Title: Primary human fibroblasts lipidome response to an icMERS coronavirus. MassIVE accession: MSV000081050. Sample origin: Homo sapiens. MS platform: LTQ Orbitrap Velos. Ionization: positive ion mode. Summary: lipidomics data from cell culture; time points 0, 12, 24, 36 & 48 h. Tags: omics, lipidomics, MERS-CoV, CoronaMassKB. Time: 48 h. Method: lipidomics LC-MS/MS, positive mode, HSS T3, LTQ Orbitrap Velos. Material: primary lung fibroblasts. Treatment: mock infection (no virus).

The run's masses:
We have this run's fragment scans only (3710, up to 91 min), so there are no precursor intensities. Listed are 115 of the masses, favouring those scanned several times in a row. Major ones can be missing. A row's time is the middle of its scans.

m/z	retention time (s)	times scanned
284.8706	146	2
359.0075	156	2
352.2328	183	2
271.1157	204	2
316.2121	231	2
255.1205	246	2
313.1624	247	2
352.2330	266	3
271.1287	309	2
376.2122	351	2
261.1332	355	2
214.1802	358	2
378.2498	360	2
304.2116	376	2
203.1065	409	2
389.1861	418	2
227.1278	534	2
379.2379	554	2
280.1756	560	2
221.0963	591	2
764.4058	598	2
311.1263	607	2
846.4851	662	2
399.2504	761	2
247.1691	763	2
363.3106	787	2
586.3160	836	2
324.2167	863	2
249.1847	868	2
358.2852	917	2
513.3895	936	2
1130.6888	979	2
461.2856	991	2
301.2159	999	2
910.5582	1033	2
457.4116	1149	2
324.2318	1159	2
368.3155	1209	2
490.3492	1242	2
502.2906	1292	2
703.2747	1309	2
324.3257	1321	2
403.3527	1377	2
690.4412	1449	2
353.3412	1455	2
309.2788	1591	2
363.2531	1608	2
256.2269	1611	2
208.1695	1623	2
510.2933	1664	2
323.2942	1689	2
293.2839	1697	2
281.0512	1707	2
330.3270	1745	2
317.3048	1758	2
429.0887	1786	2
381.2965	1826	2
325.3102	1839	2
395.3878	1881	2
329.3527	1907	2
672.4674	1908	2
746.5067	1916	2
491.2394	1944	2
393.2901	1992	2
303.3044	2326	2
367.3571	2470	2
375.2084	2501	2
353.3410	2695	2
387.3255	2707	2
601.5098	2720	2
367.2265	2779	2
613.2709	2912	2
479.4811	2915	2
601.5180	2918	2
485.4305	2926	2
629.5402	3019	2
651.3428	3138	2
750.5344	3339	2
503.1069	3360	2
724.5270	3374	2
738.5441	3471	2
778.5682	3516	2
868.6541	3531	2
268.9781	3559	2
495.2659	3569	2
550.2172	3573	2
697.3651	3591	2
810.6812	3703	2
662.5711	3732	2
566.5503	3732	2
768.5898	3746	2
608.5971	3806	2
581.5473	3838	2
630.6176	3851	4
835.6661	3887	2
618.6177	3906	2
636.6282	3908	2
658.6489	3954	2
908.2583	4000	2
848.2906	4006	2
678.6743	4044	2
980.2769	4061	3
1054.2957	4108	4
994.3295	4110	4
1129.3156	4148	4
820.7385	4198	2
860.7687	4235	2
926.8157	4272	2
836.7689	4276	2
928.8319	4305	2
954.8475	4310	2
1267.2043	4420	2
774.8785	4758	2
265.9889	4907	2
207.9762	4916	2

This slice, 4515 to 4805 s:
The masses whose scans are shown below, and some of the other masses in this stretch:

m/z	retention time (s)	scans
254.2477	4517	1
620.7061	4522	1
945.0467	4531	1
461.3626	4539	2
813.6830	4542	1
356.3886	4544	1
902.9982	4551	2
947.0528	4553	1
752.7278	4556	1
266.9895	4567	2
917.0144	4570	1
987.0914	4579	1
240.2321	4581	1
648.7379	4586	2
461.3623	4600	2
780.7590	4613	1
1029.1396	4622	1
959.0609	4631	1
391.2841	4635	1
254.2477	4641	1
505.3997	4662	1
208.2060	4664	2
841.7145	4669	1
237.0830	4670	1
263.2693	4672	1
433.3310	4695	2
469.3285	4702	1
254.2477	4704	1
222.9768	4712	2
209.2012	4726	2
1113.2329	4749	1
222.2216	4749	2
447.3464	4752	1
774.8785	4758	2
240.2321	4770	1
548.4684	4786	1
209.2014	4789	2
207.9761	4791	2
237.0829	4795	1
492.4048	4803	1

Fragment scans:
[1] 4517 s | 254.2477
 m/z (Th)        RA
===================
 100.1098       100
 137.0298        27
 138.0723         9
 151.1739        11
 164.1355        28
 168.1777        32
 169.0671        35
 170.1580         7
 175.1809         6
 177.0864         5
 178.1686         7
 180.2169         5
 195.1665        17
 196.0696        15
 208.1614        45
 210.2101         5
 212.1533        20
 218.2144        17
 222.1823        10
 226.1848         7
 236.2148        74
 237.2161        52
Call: Ion formula probably C16H32NO+. Much of the strong signal is not assigned to this ion.

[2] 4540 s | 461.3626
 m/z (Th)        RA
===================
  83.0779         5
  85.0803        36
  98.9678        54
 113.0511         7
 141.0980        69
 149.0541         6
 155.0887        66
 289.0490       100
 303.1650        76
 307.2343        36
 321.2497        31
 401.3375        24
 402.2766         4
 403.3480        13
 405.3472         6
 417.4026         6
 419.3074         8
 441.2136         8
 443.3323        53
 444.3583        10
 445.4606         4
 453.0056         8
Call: Composition C29H49O4+; not identified further. This scan alone may not settle the call. Much of the strong signal is not assigned to this ion.

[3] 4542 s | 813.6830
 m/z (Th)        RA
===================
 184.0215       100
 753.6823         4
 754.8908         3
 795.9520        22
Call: Ion formula probably C47H94N2O6P+. This scan alone may not settle the call. Much of the strong signal is not assigned to this ion.

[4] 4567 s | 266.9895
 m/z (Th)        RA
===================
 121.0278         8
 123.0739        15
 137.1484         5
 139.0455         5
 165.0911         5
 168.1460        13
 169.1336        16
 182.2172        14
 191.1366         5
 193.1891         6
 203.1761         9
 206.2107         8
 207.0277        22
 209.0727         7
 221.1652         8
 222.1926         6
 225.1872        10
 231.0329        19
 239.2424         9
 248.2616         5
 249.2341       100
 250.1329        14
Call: Likely inorganic or metal-containing ion. This scan alone may not settle the call. Confidence 0.78.

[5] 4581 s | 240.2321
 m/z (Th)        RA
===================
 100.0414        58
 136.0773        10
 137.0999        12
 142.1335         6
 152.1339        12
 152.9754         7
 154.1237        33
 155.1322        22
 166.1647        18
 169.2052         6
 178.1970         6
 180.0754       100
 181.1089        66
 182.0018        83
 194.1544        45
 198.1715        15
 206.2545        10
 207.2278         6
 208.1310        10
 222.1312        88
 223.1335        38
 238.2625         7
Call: Ion formula probably C15H30NO+. Much of the strong signal is not assigned to this ion.

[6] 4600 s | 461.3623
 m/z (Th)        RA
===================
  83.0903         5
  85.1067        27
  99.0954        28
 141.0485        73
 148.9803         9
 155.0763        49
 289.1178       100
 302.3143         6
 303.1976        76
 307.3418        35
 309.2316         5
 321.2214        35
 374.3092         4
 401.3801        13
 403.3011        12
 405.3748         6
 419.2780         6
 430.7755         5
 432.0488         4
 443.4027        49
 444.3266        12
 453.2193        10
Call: Ion formula probably C29H49O4+. This scan alone may not settle the call. Much of the strong signal is not assigned to this ion.

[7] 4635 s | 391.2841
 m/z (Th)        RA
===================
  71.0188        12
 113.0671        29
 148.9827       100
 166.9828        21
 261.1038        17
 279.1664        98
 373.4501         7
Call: Ion formula probably C24H39O4+. This scan alone may not settle the call. Much of the strong signal is not assigned to this ion.

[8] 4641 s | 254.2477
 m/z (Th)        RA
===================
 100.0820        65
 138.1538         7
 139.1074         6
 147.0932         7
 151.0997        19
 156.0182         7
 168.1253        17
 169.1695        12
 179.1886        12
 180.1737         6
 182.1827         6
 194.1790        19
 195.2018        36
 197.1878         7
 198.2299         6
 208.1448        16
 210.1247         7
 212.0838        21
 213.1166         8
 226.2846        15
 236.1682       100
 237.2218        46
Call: Ion formula probably C16H32NO+. Much of the strong signal is not assigned to this ion.

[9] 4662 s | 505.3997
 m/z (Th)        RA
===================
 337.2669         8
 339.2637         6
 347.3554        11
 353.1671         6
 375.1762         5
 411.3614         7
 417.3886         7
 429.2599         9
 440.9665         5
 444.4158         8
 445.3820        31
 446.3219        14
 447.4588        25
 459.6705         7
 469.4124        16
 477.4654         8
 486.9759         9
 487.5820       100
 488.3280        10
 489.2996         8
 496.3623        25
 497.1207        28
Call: Ion formula probably C30H53N2O4+. This scan alone may not settle the call. Much of the strong signal is not assigned to this ion.

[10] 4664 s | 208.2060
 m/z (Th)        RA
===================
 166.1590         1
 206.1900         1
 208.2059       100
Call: Composition C14H26N+; not identified further.

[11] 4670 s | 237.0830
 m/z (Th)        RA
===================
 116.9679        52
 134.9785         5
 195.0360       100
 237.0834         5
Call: Likely inorganic or metal-containing ion. Confidence 0.93.

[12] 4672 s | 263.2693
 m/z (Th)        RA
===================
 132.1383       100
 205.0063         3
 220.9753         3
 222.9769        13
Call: Ion formula probably C14H35N2O2+. Confidence 0.81.
Fragment ions: 132.1383 C7H18NO+

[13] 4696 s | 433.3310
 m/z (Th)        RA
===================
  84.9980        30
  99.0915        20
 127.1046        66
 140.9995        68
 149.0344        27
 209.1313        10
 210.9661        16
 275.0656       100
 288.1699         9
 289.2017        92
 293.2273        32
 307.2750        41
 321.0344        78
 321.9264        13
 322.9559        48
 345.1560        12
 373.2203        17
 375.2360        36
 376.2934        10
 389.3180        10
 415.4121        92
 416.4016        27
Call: Ion formula probably C27H45O4+. This scan alone may not settle the call. Much of the strong signal is not assigned to this ion.

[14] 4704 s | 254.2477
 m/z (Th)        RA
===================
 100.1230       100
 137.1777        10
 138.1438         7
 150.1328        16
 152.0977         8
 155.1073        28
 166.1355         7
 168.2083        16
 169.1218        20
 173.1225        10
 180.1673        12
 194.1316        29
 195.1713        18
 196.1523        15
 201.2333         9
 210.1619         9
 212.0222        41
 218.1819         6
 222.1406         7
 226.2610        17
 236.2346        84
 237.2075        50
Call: Ion formula probably C16H32NO+. Much of the strong signal is not assigned to this ion.

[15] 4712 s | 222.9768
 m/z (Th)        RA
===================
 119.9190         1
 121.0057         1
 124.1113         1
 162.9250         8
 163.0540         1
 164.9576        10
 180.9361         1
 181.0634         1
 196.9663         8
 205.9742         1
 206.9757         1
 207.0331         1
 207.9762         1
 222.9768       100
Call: Likely inorganic or metal-containing ion. Confidence 0.80.

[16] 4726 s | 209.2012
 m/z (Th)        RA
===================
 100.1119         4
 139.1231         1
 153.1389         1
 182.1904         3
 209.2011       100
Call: C13H25N2+; most likely C13H24N2 as [M+H]+. No structure assigned. Confidence 0.82.
Fragment ions: 209.2011 precursor; 182.1904 C12H24N+ loss of HCN; 153.1389 C9H17N2+ loss of C4H8; 139.1231 C8H15N2+ loss of C5H10; 100.1119 C6H14N+

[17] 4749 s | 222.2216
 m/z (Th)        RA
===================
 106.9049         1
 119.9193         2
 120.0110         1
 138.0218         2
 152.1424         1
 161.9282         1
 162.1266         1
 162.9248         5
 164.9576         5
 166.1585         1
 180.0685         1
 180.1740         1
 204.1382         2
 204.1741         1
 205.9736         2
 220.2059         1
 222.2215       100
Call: Precursor loses C3H6 to 180.1740. Low-mass fragments fit 166.1585 C11H20N+.

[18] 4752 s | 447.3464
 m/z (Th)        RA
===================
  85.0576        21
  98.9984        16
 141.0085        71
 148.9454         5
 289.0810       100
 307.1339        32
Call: Ion formula probably C28H47O4+. This scan alone may not settle the call. Much of the strong signal is not assigned to this ion.

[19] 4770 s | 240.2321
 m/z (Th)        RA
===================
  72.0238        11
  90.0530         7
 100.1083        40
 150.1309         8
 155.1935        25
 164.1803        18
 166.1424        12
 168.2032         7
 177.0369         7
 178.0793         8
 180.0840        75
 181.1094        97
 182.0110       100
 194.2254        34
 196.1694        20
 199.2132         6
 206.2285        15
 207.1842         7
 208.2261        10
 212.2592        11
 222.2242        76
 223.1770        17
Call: Ion formula probably C15H30NO+. Much of the strong signal is not assigned to this ion.

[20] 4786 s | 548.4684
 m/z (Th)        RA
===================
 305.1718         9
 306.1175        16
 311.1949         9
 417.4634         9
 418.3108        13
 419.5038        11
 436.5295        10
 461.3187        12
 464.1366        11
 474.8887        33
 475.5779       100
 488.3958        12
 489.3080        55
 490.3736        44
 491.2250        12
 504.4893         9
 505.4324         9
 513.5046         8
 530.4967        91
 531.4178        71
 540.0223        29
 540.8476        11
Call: Ion formula probably C34H62NO4+. This scan alone may not settle the call. Much of the strong signal is not assigned to this ion.

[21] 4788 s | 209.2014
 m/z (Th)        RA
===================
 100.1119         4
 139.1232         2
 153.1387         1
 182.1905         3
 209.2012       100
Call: C13H25N2+; most likely C13H24N2 as [M+H]+. No structure assigned. Confidence 0.82.
Fragment ions: 209.2012 precursor; 182.1905 C12H24N+ loss of HCN; 153.1387 C9H17N2+ loss of C4H8; 139.1232 C8H15N2+ loss of C5H10; 100.1119 C6H14N+

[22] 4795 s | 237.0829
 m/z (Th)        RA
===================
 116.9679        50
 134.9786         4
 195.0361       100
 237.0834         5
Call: Likely inorganic or metal-containing ion. Confidence 0.93.

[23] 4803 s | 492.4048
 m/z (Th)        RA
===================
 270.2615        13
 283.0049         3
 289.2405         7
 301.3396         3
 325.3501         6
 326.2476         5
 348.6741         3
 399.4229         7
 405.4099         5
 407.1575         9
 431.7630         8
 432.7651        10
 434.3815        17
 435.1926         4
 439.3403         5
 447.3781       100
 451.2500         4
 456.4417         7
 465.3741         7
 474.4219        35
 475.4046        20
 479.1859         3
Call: Ion formula probably C30H54NO4+. Much of the strong signal is not assigned to this ion.

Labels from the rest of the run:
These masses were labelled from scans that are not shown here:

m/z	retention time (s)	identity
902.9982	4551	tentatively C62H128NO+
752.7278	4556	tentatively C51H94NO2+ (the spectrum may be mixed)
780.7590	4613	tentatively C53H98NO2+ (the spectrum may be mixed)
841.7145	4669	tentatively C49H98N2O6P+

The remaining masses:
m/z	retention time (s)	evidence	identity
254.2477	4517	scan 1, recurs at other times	tentatively C16H32NO+ (the spectrum may be mixed) (perhaps background, or a peak's tail)
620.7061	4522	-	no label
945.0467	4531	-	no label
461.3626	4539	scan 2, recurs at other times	probably C29H49O4+ (the spectrum may be mixed) (perhaps background, or a peak's tail)
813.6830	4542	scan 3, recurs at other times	tentatively C47H94N2O6P+ (the spectrum may be mixed) (perhaps background, or a peak's tail)
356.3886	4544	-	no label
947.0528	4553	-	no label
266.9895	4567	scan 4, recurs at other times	probably an inorganic or metal-containing ion (perhaps background, or a peak's tail)
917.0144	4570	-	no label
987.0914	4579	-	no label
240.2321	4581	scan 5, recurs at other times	tentatively C15H30NO+ (the spectrum may be mixed) (perhaps background, or a peak's tail)
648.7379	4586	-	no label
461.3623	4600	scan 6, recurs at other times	tentatively C29H49O4+ (the spectrum may be mixed) (perhaps background, or a peak's tail)
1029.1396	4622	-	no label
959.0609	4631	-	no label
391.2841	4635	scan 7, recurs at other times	tentatively C24H39O4+ (the spectrum may be mixed) (perhaps background, or a peak's tail)
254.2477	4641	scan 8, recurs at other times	tentatively C16H32NO+ (the spectrum may be mixed) (perhaps background, or a peak's tail)
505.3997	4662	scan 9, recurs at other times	tentatively C30H53N2O4+ (the spectrum may be mixed) (perhaps background, or a peak's tail)
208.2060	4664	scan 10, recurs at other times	probably C14H26N+ (perhaps background, or a peak's tail)
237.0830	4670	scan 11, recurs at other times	probably an inorganic or metal-containing ion (perhaps background, or a peak's tail)
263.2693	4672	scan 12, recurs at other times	tentatively C14H35N2O2+ (perhaps background, or a peak's tail)
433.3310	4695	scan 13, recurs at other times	tentatively C27H45O4+ (the spectrum may be mixed) (perhaps background, or a peak's tail)
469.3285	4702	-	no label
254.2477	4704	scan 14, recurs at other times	tentatively C16H32NO+ (the spectrum may be mixed) (perhaps background, or a peak's tail)
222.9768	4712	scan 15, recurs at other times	probably an inorganic or metal-containing ion (perhaps background, or a peak's tail)
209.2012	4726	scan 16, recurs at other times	probably C13H24N2 [M+H]+ (perhaps background, or a peak's tail)
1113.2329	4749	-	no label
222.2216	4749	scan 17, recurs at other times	no label (perhaps background, or a peak's tail)
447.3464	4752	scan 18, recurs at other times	tentatively C28H47O4+ (the spectrum may be mixed) (perhaps background, or a peak's tail)
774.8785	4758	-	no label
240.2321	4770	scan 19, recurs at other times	tentatively C15H30NO+ (the spectrum may be mixed) (perhaps background, or a peak's tail)
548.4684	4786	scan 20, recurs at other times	tentatively C34H62NO4+ (the spectrum may be mixed) (perhaps background, or a peak's tail)
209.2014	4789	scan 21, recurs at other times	probably C13H24N2 [M+H]+ (perhaps background, or a peak's tail)
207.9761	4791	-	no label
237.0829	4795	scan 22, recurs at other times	probably an inorganic or metal-containing ion (perhaps background, or a peak's tail)
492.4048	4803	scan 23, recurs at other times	tentatively C30H54NO4+ (the spectrum may be mixed) (perhaps background, or a peak's tail)